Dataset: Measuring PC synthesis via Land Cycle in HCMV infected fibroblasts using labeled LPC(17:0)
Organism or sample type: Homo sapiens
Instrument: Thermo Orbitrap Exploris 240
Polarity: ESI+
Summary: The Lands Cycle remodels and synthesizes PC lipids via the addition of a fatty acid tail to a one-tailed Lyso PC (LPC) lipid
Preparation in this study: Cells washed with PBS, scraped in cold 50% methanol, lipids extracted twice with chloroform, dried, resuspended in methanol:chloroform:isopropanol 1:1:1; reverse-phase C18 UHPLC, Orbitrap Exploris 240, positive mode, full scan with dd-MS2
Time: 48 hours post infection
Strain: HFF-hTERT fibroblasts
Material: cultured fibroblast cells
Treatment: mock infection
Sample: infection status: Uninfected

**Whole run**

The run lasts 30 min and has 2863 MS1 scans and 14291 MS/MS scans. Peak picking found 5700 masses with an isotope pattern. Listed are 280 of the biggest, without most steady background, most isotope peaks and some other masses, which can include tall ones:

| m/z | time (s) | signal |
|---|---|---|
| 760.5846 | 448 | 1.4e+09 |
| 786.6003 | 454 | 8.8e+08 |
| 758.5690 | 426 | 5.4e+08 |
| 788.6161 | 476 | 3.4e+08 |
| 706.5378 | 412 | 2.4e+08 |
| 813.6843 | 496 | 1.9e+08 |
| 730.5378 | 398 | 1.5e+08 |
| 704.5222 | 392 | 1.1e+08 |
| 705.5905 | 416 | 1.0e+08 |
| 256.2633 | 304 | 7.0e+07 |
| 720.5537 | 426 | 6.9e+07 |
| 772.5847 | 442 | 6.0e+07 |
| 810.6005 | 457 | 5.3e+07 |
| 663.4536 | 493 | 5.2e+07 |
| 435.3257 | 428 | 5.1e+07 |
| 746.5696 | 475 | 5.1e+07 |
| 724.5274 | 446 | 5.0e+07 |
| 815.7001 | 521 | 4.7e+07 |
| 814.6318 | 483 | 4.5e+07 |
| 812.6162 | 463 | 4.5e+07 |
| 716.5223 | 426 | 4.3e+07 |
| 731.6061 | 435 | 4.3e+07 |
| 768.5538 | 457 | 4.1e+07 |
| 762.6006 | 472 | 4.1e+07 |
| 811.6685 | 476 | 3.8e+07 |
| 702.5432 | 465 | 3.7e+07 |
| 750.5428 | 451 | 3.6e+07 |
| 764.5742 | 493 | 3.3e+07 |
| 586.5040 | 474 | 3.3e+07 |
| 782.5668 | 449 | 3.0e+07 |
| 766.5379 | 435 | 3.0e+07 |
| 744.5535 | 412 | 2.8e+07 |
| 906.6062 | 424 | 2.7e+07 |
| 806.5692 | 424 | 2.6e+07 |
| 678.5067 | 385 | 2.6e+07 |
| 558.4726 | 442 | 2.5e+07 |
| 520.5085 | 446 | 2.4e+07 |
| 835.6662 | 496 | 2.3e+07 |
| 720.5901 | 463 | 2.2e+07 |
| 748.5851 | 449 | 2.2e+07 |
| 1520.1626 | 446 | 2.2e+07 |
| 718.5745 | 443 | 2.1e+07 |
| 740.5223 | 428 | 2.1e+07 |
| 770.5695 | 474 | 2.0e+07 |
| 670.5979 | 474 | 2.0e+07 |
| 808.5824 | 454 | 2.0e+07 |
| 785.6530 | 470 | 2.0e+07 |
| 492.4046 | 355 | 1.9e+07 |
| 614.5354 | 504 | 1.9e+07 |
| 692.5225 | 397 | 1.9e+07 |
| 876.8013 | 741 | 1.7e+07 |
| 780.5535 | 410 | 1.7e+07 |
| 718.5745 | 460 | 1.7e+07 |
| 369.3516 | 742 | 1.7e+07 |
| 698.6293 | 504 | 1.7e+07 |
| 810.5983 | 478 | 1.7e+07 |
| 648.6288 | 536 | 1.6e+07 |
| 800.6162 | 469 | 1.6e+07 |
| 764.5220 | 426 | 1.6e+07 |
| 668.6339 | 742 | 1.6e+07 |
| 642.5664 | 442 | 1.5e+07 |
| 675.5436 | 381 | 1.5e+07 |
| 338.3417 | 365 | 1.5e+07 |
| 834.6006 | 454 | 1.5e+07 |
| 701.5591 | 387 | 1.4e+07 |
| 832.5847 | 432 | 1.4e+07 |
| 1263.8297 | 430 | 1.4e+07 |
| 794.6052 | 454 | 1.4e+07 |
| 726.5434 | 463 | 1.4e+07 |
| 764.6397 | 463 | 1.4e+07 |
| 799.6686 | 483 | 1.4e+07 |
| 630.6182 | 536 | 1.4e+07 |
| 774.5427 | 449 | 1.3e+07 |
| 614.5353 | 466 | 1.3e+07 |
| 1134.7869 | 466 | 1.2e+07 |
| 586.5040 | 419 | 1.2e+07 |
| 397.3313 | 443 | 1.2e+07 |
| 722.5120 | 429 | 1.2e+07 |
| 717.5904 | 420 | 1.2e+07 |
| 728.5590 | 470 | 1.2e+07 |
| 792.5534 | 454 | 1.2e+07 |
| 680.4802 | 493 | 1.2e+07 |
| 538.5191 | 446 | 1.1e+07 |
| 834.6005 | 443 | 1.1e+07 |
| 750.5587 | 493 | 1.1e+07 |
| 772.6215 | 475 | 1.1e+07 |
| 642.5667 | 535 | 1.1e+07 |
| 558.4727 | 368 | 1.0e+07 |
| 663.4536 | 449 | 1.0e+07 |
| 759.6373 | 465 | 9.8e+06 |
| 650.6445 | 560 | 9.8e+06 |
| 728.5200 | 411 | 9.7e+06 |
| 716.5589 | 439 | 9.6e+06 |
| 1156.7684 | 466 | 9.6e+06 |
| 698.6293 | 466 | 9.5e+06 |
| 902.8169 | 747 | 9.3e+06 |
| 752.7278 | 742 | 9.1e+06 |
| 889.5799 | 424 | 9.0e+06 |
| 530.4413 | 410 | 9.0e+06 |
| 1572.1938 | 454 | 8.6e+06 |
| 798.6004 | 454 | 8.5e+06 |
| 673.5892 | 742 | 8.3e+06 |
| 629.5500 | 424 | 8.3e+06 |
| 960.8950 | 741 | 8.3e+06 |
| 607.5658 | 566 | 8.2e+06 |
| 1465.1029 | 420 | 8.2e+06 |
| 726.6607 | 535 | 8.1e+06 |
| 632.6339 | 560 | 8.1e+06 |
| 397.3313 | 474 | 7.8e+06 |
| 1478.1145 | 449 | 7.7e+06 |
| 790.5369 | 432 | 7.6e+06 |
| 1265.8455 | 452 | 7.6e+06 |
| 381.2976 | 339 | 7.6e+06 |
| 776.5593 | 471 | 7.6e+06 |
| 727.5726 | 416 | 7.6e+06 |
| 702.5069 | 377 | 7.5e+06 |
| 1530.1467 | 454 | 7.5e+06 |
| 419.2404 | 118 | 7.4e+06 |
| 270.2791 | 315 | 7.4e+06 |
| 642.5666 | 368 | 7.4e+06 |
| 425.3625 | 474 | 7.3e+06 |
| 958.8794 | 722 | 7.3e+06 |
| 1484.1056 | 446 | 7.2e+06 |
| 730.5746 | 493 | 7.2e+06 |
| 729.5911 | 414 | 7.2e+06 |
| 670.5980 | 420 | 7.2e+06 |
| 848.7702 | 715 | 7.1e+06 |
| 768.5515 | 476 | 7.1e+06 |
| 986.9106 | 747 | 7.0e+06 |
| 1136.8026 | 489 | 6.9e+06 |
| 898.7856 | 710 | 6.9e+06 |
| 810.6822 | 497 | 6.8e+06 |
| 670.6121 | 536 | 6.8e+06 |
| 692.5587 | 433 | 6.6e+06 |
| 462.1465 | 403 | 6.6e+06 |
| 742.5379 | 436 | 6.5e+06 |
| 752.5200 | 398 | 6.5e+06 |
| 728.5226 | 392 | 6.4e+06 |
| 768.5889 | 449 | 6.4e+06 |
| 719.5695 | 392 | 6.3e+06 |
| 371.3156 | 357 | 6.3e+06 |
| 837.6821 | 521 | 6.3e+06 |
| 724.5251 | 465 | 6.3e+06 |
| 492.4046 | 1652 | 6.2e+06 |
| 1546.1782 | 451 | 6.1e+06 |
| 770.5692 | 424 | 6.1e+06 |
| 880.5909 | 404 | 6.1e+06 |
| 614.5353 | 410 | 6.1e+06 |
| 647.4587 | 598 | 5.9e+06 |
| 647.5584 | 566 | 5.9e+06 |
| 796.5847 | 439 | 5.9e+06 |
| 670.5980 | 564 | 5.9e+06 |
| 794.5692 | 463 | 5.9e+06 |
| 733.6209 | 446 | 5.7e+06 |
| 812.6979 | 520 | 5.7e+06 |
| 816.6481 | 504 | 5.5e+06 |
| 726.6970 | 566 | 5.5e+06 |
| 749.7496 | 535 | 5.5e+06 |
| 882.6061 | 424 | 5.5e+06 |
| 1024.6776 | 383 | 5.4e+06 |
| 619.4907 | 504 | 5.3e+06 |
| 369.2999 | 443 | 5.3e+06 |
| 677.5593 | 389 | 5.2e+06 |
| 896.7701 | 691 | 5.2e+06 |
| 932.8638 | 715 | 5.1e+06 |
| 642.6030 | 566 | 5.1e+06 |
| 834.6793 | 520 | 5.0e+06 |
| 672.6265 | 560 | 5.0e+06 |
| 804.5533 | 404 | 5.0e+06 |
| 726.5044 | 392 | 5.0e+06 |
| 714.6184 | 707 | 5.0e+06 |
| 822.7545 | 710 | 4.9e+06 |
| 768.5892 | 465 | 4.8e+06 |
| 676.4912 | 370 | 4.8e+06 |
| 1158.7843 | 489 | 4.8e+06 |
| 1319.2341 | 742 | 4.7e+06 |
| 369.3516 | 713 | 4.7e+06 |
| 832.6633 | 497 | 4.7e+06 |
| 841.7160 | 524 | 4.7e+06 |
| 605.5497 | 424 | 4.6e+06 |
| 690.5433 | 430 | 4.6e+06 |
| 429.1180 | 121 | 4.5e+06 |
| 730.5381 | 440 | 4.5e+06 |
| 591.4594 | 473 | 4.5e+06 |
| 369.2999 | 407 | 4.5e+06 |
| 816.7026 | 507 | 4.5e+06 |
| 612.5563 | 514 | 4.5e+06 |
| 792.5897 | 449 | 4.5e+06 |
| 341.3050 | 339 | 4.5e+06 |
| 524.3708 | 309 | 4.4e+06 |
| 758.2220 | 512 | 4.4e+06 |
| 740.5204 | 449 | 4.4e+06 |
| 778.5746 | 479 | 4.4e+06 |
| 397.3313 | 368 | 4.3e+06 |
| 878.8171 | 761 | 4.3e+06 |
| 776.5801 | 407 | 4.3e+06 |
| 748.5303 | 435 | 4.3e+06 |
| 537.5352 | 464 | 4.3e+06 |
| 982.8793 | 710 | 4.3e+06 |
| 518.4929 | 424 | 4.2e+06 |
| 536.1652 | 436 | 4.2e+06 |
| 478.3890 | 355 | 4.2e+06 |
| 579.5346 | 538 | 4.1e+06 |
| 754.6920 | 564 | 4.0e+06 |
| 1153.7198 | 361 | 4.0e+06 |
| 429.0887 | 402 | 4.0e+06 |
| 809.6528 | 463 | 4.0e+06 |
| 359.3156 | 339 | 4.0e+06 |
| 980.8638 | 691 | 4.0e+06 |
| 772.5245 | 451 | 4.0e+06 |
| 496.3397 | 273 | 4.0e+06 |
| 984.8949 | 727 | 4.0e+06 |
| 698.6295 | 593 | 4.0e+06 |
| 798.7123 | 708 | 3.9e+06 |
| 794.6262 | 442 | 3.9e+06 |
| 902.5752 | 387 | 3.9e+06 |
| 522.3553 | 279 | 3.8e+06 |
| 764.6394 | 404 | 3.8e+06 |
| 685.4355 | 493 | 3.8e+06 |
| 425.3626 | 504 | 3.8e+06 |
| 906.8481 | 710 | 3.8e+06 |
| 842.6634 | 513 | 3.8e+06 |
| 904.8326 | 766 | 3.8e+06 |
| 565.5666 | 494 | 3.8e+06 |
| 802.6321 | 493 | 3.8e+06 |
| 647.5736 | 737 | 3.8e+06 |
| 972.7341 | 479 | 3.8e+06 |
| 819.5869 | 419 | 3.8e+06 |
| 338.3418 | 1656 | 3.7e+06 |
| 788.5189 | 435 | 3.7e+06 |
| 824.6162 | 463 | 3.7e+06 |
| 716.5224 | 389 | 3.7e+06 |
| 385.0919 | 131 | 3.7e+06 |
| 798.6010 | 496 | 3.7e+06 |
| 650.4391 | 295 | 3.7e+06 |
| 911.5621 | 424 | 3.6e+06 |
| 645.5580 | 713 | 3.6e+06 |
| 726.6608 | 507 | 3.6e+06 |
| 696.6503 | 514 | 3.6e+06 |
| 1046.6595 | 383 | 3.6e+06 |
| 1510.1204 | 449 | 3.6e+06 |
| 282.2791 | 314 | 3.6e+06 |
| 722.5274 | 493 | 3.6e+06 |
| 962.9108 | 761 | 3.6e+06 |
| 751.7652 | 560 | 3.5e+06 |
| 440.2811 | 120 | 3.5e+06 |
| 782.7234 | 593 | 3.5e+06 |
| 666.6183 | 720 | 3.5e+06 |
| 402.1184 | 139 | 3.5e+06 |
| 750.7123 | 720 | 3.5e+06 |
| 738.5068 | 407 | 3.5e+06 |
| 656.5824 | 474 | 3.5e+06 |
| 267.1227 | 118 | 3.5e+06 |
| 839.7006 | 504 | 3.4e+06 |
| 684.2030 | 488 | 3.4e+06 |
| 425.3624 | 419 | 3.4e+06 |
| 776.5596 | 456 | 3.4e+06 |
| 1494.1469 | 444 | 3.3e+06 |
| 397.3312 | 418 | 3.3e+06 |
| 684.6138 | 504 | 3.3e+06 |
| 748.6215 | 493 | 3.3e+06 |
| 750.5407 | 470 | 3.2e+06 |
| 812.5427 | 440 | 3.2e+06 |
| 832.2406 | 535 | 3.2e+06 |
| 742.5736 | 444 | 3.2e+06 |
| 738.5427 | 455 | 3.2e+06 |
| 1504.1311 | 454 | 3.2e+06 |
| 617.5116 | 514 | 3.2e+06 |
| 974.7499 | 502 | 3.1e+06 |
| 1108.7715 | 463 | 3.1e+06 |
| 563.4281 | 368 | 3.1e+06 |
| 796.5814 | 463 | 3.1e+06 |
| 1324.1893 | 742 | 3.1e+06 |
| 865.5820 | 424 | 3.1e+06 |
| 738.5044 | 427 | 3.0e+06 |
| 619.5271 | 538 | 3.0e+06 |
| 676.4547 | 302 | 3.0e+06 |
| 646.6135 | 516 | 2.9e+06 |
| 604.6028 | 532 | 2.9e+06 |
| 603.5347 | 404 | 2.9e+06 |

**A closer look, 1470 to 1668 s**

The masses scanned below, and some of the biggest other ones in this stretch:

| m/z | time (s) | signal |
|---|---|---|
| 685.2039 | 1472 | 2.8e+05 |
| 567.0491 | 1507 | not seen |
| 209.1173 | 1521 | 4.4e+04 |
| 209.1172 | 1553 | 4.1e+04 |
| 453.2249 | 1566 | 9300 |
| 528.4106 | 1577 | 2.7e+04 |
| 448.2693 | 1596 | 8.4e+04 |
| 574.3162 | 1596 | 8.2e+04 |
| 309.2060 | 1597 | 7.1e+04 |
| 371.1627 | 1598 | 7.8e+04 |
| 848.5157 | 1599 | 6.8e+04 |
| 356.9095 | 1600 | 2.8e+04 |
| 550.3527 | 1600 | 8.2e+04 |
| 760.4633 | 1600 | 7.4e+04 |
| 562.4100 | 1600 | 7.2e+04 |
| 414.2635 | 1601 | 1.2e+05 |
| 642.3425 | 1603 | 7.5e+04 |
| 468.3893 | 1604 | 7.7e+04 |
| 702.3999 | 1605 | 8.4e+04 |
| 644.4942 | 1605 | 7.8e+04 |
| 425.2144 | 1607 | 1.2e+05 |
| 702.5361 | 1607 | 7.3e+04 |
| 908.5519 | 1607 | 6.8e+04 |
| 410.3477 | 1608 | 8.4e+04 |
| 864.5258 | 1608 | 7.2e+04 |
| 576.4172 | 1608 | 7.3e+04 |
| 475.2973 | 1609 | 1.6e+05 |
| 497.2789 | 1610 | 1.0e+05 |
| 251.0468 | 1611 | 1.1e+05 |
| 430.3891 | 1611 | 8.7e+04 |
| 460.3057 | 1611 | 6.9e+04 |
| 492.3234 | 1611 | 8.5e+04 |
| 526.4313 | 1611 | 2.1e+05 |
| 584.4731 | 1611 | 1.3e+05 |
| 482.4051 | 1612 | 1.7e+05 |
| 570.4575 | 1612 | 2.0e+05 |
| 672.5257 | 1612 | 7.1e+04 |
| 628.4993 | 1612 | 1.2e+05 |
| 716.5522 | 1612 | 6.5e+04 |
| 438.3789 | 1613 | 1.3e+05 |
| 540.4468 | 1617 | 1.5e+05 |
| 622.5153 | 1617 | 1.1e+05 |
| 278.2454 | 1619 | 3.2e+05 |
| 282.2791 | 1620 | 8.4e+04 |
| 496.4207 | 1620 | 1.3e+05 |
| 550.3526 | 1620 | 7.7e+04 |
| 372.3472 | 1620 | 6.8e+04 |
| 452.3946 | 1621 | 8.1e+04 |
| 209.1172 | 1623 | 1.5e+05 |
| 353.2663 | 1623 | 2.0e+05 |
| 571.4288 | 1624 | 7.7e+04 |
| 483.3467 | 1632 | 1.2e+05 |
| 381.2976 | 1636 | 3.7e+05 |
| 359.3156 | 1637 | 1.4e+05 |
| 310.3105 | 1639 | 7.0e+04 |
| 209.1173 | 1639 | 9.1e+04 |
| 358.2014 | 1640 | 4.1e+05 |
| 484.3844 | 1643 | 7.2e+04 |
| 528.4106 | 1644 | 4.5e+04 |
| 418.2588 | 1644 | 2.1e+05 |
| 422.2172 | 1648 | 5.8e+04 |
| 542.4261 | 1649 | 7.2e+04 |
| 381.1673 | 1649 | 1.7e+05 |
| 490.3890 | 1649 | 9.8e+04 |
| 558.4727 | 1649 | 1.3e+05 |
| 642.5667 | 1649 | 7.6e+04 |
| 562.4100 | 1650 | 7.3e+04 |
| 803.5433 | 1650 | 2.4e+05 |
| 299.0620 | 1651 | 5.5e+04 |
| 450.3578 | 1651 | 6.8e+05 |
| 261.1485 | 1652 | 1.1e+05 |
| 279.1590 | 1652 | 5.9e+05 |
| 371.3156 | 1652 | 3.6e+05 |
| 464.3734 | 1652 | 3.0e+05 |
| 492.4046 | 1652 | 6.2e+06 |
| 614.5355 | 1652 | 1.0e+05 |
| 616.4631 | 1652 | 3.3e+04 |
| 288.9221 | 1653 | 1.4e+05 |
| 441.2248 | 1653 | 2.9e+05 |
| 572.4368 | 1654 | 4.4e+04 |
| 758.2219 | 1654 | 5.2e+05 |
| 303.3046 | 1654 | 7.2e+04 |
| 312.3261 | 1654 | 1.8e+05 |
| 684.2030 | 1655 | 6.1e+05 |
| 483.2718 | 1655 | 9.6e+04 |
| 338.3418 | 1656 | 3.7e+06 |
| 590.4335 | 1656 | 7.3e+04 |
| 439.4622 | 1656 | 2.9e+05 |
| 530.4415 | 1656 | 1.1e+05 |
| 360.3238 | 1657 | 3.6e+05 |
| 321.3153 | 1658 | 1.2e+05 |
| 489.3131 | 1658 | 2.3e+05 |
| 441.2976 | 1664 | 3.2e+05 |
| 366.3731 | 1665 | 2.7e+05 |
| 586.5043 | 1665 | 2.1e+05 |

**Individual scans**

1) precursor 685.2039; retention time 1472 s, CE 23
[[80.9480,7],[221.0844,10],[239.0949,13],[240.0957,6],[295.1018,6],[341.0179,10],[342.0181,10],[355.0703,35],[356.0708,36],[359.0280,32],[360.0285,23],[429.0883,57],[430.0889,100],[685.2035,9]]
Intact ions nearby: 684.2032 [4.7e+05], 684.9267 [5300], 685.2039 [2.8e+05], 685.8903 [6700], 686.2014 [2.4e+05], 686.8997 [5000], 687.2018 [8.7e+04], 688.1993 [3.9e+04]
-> Reads as siloxane background ion. Estimated probability 0.95.

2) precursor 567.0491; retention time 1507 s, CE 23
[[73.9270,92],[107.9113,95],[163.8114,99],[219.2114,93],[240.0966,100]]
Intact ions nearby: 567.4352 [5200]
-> Ion formula probably C24H29Br2N2O4+. Much of the strong signal is not assigned to this ion.

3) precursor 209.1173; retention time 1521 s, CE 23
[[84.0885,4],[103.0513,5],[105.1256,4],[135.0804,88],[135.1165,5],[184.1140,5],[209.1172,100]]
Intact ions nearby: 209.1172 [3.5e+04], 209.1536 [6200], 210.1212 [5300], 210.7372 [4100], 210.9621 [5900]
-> Composition C12H17O3+; not identified further. Estimated probability 0.98.
Annotated peaks: 135.0804: C9H11O+ (loss of C3H6O2); 135.1165: C10H15+ (loss of C2H2O3); 209.1172: precursor
Candidates for C12H16O3 [M+H]+, with the chance of each: 1-(4-methoxyphenyl)ethyl propanoate, CCC(=O)OC(C)c1ccc(OC)cc1 (0.12); ethyl 2-(4-methoxyphenyl)propanoate, CCOC(=O)C(C)c1ccc(OC)cc1 (0.04); other (0.84)

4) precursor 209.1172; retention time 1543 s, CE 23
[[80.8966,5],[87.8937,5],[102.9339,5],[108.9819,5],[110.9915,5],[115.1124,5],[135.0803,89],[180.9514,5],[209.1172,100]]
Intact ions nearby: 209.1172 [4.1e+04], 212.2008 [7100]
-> Composition C12H17O3+; not identified further. Estimated probability 0.97.
Annotated peaks: 135.0803: C9H11O+ (loss of C3H6O2); 209.1172: precursor

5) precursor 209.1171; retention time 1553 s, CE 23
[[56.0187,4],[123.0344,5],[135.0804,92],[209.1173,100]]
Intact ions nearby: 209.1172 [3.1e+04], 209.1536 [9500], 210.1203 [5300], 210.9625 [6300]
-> Composition C12H17O3+; not identified further. Estimated probability 0.98.
Annotated peaks: 135.0804: C9H11O+ (loss of C3H6O2); 209.1173: precursor

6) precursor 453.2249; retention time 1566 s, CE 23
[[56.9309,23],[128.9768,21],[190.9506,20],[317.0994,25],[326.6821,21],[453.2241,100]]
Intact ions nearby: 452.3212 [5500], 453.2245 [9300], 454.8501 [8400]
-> Ion formula probably C25H34NaO6+.

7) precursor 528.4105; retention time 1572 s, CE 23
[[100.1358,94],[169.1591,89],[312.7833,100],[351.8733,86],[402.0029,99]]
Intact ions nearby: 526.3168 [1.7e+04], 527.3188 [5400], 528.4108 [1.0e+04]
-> Ion formula probably C26H58NO9+. This scan alone may not settle the call. Much of the strong signal is not assigned to this ion.

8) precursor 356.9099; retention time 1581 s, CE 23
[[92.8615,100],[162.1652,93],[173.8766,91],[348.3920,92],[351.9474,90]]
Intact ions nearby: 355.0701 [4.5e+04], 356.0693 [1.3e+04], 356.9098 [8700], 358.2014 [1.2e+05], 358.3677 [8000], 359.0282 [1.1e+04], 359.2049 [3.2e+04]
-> Reads as inorganic or metal-containing ion. Estimated probability 0.65.

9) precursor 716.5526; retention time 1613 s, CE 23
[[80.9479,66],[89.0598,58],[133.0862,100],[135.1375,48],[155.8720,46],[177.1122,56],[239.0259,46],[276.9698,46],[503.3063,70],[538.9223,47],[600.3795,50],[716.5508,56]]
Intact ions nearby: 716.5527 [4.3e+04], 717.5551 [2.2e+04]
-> Ion formula probably C36H78NO12+. This spectrum alone may not be enough to confirm it.

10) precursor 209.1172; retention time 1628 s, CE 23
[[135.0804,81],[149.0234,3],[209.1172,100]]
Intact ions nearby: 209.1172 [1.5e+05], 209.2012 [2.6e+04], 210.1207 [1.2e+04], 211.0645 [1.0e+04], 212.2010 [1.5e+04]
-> Composition C12H17O3+; not identified further. Estimated probability 0.98.
Annotated peaks: 135.0804: C9H11O+ (loss of C3H6O2); 209.1172: precursor

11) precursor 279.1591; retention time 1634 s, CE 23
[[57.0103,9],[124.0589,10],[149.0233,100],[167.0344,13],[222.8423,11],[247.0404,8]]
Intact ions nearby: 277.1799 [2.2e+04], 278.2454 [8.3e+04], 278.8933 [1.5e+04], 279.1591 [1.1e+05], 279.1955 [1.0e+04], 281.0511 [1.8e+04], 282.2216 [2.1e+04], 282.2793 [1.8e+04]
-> Ion C16H23O4+, likely [M+H]+ of C16H22O4; structure open. Estimated probability 0.96.
Annotated peaks: 149.0233: C8H5O3+ (loss of C8H18O); 167.0344: C8H7O4+ (loss of C8H16)

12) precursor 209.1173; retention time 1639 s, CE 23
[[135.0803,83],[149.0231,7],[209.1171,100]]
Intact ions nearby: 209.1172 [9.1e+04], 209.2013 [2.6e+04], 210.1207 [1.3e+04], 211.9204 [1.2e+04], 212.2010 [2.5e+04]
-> Composition C12H17O3+; not identified further. Estimated probability 0.98.
Annotated peaks: 135.0803: C9H11O+ (loss of C3H6O2); 209.1171: precursor

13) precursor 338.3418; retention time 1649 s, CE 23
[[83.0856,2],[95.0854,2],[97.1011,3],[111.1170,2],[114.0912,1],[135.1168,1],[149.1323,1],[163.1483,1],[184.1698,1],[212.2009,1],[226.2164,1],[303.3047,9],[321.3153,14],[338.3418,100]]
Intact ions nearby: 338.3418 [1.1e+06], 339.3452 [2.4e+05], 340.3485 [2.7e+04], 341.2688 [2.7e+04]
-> Ion C22H44NO+, likely [M+H]+ of C22H43NO; structure open. Estimated probability 1.00. Likely class: Fatty Acyls.
Annotated peaks: 83.0856: C6H11+; 95.0854: C7H11+; 97.1011: C7H13+; 111.1170: C8H15+; 114.0912: C6H12NO+; 135.1168: C10H15+; 149.1323: C11H17+; 163.1483: C12H19+; 184.1698: C11H22NO+ (loss of C11H22); 212.2009: C13H26NO+ (loss of C9H18); 226.2164: C14H28NO+ (loss of C8H16); 303.3047: C22H39+ (loss of H2O + NH3); 321.3153: C22H41O+ (loss of NH3); 338.3418: precursor

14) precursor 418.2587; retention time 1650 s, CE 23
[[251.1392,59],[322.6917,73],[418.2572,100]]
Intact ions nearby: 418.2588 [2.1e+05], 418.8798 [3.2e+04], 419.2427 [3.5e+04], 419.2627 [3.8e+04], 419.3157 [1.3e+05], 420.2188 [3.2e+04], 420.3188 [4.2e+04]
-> Ion formula probably C24H36NO5+. This scan alone may not settle the call.

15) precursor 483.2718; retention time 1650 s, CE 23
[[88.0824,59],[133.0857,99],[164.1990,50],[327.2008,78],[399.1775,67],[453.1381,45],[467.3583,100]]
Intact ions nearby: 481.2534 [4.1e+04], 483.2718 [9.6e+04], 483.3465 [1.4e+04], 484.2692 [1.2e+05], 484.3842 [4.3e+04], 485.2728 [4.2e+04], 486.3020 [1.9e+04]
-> Ion formula probably C27H40NaO6+. Another ion of the same compound would help confirm this. Much of the strong signal is not assigned to this ion.

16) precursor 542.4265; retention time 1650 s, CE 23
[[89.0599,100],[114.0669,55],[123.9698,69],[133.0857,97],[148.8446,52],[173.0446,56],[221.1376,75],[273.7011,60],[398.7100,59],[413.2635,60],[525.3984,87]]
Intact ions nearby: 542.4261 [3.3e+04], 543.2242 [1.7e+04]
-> Ion C27H60NO9+, likely [M+NH4]+ of C27H56O9; structure open. This scan alone may not settle the call. Estimated probability 0.92.
Annotated peaks: 89.0599: C4H9O2+; 133.0857: C6H13O3+; 173.0446: C7H9O5+; 221.1376: C10H21O5+; 525.3984: C27H57O9+ (loss of NH3)
Candidates for C27H56O9 [M+NH4]+, with the chance of each: CCCCCCCCCCCOCCOCCOCCOCCOCCOCCOCCOCCO (0.42); other (0.58)

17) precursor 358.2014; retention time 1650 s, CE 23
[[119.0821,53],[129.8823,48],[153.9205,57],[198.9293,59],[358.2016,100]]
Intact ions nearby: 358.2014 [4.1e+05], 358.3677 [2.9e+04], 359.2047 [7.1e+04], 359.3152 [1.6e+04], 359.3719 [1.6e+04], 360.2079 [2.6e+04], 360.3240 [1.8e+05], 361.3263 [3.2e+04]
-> Composition C21H28NO4+; not identified further. This scan alone may not settle the call.

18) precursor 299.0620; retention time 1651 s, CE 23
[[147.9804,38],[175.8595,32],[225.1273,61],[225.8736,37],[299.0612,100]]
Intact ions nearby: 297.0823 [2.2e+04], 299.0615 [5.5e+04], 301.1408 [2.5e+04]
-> Reads as inorganic or metal-containing ion. Estimated probability 0.65.

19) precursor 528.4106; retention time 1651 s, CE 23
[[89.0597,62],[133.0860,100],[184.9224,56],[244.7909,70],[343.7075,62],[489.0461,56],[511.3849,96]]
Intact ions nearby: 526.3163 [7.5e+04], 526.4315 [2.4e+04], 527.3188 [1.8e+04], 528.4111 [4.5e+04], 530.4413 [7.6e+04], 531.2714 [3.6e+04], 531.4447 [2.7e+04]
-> Ion formula probably C26H58NO9+. Estimated probability 0.69.
Annotated peaks: 89.0597: C4H9O2+; 133.0860: C6H13O3+; 511.3849: C26H55O9+ (loss of NH3)
Candidates for C26H54O9 [M+NH4]+, with the chance of each: CCCCCCCCCCOCCOCCOCCOCCOCCOCCOCCOCCO (0.42); other (0.58)

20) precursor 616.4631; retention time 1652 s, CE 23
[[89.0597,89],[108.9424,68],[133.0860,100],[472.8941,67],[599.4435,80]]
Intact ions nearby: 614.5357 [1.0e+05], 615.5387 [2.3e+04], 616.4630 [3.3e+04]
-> [M+NH4]+ of C30H62O11; a weak lead is CCCCCCCCCCOCCOCCOCCOCCOCCOCCOCCOCCOCCOCCO or something close to it.

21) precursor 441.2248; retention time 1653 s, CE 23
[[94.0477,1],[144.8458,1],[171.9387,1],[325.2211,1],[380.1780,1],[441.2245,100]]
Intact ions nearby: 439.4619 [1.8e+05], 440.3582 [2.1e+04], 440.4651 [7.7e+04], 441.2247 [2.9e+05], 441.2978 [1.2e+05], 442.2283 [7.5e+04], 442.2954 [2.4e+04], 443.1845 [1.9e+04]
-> Ion formula probably C24H34NaO6+. Another ion of the same compound would help confirm this.

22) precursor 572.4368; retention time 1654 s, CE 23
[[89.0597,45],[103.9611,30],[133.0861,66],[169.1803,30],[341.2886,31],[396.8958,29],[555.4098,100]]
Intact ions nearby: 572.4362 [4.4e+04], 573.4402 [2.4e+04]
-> Ion formula probably C28H62NO10+. Estimated probability 0.57.
Annotated peaks: 89.0597: C4H9O2+; 133.0861: C6H13O3+; 555.4098: C28H59O10+ (loss of NH3)
Candidates for C28H58O10 [M+NH4]+, with the chance of each: CCCCCCCCCCOCCOCCOCCOCCOCCOCCOCCOCCOCCO (0.34); other (0.66)

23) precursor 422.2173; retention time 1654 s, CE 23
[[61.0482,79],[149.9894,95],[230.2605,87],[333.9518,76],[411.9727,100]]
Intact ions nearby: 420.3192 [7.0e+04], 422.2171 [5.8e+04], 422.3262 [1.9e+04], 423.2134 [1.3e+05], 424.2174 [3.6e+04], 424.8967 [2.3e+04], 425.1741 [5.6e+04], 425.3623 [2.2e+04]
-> Ion formula probably C22H32NO7+. This scan alone may not settle the call. Much of the strong signal is not assigned to this ion.

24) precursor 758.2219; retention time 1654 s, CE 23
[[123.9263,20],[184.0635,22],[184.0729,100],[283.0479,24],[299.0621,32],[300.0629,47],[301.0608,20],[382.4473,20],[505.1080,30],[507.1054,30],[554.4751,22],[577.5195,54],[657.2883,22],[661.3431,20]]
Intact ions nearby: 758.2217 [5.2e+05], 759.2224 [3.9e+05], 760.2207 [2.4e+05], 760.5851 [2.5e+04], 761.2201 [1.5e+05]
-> Reads as siloxane background ion. This scan alone may not settle the call. Estimated probability 0.93.

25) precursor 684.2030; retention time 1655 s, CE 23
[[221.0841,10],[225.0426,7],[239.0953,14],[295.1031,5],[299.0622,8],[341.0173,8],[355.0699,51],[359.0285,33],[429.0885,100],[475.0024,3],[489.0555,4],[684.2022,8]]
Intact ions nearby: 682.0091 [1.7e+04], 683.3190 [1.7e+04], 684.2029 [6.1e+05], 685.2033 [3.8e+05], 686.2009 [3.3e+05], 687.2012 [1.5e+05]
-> Reads as siloxane background ion. Estimated probability 0.95.

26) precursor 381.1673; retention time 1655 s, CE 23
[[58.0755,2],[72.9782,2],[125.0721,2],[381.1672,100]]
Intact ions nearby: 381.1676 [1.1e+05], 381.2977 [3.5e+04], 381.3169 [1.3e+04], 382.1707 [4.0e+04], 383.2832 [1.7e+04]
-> Ion formula probably C21H26NaO5+. Another ion of the same compound would help confirm this.

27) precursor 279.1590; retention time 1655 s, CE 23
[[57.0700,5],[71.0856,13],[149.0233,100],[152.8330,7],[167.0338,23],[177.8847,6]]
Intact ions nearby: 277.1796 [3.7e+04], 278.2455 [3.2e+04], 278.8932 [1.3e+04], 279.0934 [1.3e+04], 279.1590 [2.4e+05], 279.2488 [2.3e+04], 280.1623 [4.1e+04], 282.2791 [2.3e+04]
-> [M+H]+ of C16H22O4; a weak lead is MEHP, CCCCC(CC)COC(=O)c1ccccc1C(=O)O or something close to it. Estimated probability 0.67.
Annotated peaks: 57.0700: C4H9+; 71.0856: C5H11+; 149.0233: C8H5O3+ (loss of C8H18O); 167.0338: C8H7O4+ (loss of C8H16)
Candidates for C16H22O4 [M+H]+, with the chance of each: MEHP, CCCCC(CC)COC(=O)c1ccccc1C(=O)O (0.33); Octyl hydrogen phthalate, CCCCCCCCOC(=O)c1ccccc1C(=O)O (0.04); other (0.63)

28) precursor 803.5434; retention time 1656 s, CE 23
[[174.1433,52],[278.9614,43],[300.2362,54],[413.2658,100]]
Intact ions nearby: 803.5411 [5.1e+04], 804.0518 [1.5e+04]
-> Ion formula probably C48H76NaO8+. This scan alone may not settle the call. Much of the strong signal is not assigned to this ion.

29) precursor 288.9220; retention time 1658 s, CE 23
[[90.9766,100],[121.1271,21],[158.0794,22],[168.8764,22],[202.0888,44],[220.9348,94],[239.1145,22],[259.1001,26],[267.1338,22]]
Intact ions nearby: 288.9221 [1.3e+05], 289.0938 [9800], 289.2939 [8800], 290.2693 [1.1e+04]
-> Reads as inorganic or metal-containing ion. This scan alone may not settle the call. Estimated probability 0.78.

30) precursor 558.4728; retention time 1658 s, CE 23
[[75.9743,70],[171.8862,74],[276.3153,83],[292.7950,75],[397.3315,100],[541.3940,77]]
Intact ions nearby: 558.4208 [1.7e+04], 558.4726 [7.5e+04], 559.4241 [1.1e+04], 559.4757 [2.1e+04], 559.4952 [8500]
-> Ion formula probably C32H64NO6+.

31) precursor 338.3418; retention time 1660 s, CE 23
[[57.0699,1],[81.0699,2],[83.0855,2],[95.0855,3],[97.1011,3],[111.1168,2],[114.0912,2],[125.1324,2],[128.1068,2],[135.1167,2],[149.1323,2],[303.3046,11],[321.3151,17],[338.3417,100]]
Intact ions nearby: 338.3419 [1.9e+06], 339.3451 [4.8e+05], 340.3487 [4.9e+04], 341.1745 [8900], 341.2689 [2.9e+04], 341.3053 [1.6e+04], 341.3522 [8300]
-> Ion C22H44NO+, likely [M+H]+ of C22H43NO; structure open. Estimated probability 1.00. Likely class: Fatty Acyls.
Annotated peaks: 57.0699: C4H9+; 81.0699: C6H9+; 83.0855: C6H11+; 95.0855: C7H11+; 97.1011: C7H13+; 111.1168: C8H15+; 114.0912: C6H12NO+; 125.1324: C9H17+; 128.1068: C7H14NO+; 135.1167: C10H15+; 149.1323: C11H17+; 303.3046: C22H39+ (loss of H2O + NH3); 321.3151: C22H41O+ (loss of NH3); 338.3417: precursor

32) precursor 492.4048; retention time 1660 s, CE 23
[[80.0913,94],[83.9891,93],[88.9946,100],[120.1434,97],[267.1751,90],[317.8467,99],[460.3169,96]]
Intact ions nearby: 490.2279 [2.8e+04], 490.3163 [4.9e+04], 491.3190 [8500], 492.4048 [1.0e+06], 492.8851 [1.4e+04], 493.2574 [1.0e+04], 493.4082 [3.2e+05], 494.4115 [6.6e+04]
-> Ion formula probably C30H54NO4+. This scan alone may not settle the call. Much of the strong signal is not assigned to this ion.

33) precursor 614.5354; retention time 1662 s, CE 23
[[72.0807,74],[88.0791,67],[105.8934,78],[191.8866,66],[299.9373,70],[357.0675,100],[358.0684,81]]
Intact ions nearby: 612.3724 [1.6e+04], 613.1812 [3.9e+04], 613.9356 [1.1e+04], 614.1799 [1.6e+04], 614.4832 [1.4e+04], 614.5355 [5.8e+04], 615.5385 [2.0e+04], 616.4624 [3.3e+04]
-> Ion formula probably C36H72NO6+. This scan alone may not settle the call. Much of the strong signal is not assigned to this ion.

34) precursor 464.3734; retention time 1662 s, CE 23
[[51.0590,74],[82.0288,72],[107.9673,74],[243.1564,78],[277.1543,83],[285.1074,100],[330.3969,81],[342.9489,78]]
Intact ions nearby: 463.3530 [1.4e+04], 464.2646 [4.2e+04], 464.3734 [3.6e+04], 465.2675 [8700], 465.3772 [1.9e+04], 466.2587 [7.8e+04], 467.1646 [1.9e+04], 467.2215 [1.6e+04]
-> Ion formula probably C28H50NO4+. This scan alone may not settle the call. Much of the strong signal is not assigned to this ion. The spectrum may be mixed.

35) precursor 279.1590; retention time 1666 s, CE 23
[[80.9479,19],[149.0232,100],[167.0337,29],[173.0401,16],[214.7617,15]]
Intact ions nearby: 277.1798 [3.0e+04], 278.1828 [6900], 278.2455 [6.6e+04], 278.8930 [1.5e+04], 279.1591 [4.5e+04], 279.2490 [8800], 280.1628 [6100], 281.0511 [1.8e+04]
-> Composition C16H23O4+; not identified further. Estimated probability 0.91.
Annotated peaks: 149.0232: C8H5O3+ (loss of C8H18O); 167.0337: C8H7O4+ (loss of C8H16)
Candidates for C16H22O4 [M+H]+, with the chance of each: O=C1CCC2(CC1)OOC1(O2)C2CC3CC(C2)CC1C3 (0.06); Diisobutyl phthalate, CC(C)COC(=O)c1ccccc1C(=O)OCC(C)C (0.04); other (0.90)

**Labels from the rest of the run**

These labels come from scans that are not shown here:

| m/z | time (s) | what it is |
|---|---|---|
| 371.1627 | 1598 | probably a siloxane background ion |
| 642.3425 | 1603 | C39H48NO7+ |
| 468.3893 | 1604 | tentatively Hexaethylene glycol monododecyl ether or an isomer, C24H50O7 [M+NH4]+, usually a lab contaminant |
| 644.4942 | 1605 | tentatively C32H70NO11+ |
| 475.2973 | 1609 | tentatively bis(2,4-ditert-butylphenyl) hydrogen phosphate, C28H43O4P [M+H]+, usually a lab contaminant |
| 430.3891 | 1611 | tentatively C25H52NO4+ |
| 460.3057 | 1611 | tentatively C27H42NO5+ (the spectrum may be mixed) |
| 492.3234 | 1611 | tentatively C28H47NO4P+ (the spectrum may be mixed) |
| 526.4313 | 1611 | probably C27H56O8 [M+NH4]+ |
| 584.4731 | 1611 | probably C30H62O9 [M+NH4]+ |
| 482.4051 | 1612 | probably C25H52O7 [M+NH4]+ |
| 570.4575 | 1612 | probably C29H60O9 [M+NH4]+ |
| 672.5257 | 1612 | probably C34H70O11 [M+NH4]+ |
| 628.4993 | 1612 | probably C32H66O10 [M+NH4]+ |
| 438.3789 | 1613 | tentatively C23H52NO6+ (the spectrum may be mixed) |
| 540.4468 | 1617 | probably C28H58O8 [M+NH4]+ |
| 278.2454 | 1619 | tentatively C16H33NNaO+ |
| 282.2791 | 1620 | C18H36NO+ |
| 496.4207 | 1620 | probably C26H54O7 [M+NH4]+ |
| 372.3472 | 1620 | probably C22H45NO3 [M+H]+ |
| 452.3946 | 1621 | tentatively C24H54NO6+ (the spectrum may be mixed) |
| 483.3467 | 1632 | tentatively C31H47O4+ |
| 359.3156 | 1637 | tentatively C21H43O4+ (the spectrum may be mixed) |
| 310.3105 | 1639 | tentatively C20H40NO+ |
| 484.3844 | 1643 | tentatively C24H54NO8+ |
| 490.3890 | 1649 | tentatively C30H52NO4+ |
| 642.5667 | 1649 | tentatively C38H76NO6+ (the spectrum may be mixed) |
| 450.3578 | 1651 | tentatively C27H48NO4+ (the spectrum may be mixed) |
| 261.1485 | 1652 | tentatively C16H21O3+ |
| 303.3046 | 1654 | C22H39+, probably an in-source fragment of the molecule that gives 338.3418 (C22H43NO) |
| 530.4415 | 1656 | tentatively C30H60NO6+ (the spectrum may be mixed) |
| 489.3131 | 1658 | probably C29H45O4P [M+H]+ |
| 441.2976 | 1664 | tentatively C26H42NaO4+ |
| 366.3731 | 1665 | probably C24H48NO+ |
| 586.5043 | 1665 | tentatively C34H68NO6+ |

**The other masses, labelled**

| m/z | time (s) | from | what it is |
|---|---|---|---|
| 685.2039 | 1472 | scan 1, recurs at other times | probably a siloxane background ion (perhaps background, or a peak's tail) |
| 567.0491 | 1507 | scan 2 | tentatively C24H29Br2N2O4+ (the spectrum may be mixed) (not in the survey scan, so doubtful) |
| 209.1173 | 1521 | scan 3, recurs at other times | C12H17O3+ (perhaps background, or a peak's tail) |
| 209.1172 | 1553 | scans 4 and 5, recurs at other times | C12H17O3+ (perhaps background, or a peak's tail) |
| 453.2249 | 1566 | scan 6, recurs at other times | tentatively C25H34NaO6+ (perhaps background, or a peak's tail) |
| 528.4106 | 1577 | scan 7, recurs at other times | tentatively C26H58NO9+ (the spectrum may be mixed) (perhaps background, or a peak's tail) |
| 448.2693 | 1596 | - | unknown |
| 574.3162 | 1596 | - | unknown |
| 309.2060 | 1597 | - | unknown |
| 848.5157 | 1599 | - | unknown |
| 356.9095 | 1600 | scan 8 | probably an inorganic or metal-containing ion |
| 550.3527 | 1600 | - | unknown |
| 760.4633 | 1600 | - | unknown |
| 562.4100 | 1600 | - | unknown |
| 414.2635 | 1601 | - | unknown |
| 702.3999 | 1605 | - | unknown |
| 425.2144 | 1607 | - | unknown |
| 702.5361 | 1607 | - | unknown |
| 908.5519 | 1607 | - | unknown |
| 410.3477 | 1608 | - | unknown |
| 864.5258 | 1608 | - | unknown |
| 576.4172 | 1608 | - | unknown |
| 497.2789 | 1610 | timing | probably [M+Na]+ of the molecule that gives 475.2973 (C28H43O4P), usually a lab contaminant |
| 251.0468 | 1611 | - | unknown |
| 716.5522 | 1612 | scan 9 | tentatively C36H78NO12+ |
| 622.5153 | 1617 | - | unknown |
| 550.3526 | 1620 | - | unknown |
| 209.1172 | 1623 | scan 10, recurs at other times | C12H17O3+ (perhaps background, or a peak's tail) |
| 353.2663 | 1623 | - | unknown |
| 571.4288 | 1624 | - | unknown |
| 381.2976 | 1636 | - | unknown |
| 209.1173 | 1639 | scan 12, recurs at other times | C12H17O3+ (perhaps background, or a peak's tail) |
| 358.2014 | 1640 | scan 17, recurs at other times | probably C21H28NO4+ (perhaps background, or a peak's tail) |
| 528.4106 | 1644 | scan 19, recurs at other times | tentatively C26H58NO9+ (perhaps background, or a peak's tail) |
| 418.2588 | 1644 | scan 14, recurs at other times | tentatively C24H36NO5+ (perhaps background, or a peak's tail) |
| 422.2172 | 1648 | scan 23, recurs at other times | tentatively C22H32NO7+ (the spectrum may be mixed) (perhaps background, or a peak's tail) |
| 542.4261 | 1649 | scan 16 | probably C27H56O9 [M+NH4]+ |
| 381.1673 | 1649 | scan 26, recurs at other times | tentatively C21H26NaO5+ (perhaps background, or a peak's tail) |
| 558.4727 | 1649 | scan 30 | tentatively C32H64NO6+ |
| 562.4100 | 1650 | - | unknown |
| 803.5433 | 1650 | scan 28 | tentatively C48H76NaO8+ (the spectrum may be mixed) |
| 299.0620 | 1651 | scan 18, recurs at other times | probably an inorganic or metal-containing ion (perhaps background, or a peak's tail) |
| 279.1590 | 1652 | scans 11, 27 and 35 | tentatively MEHP or an isomer, C16H22O4 [M+H]+, usually a lab contaminant |
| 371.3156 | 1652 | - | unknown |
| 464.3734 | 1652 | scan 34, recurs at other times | tentatively C28H50NO4+ (the spectrum may be mixed) (perhaps background, or a peak's tail) |
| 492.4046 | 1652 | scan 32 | tentatively C30H54NO4+ (the spectrum may be mixed) |
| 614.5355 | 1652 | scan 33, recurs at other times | tentatively C36H72NO6+ (the spectrum may be mixed) (perhaps background, or a peak's tail) |
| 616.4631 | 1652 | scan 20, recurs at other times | tentatively CCCCCCCCCCOCCOCCOCCOCCOCCOCCOCCOCCOCCOCCO or an isomer, C30H62O11 [M+NH4]+, usually a lab contaminant (perhaps background, or a peak's tail) |
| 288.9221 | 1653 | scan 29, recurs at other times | probably an inorganic or metal-containing ion (perhaps background, or a peak's tail) |
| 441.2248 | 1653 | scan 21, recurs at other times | tentatively C24H34NaO6+ (perhaps background, or a peak's tail) |
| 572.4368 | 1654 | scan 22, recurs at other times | tentatively C28H62NO10+ (perhaps background, or a peak's tail) |
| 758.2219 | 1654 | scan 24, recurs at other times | probably a siloxane background ion (perhaps background, or a peak's tail) |
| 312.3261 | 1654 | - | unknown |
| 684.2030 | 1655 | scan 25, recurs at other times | probably a siloxane background ion (perhaps background, or a peak's tail) |
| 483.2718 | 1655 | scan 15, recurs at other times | tentatively C27H40NaO6+ (the spectrum may be mixed) (perhaps background, or a peak's tail) |
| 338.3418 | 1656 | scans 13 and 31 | probably C22H43NO [M+H]+ |
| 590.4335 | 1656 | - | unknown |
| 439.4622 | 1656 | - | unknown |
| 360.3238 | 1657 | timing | probably [M+Na]+ of the molecule that gives 338.3418 (C22H43NO) |
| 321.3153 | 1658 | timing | probably [M+H-NH3]+ of the molecule that gives 338.3418 (C22H43NO) |

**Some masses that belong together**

- At 1609 s, 2 masses probably come from one molecule, tentatively bis(2,4-ditert-butylphenyl) hydrogen phosphate (C28H43O4P), usually a lab contaminant: 475.2973 [M+H]+ and 497.2789 [M+Na]+.
- At 1656 s, 4 masses probably come from one molecule, C22H43NO: 338.3418 [M+H]+, 360.3238 [M+Na]+, 321.3153 [M+H-NH3]+ and 303.3046 fragment.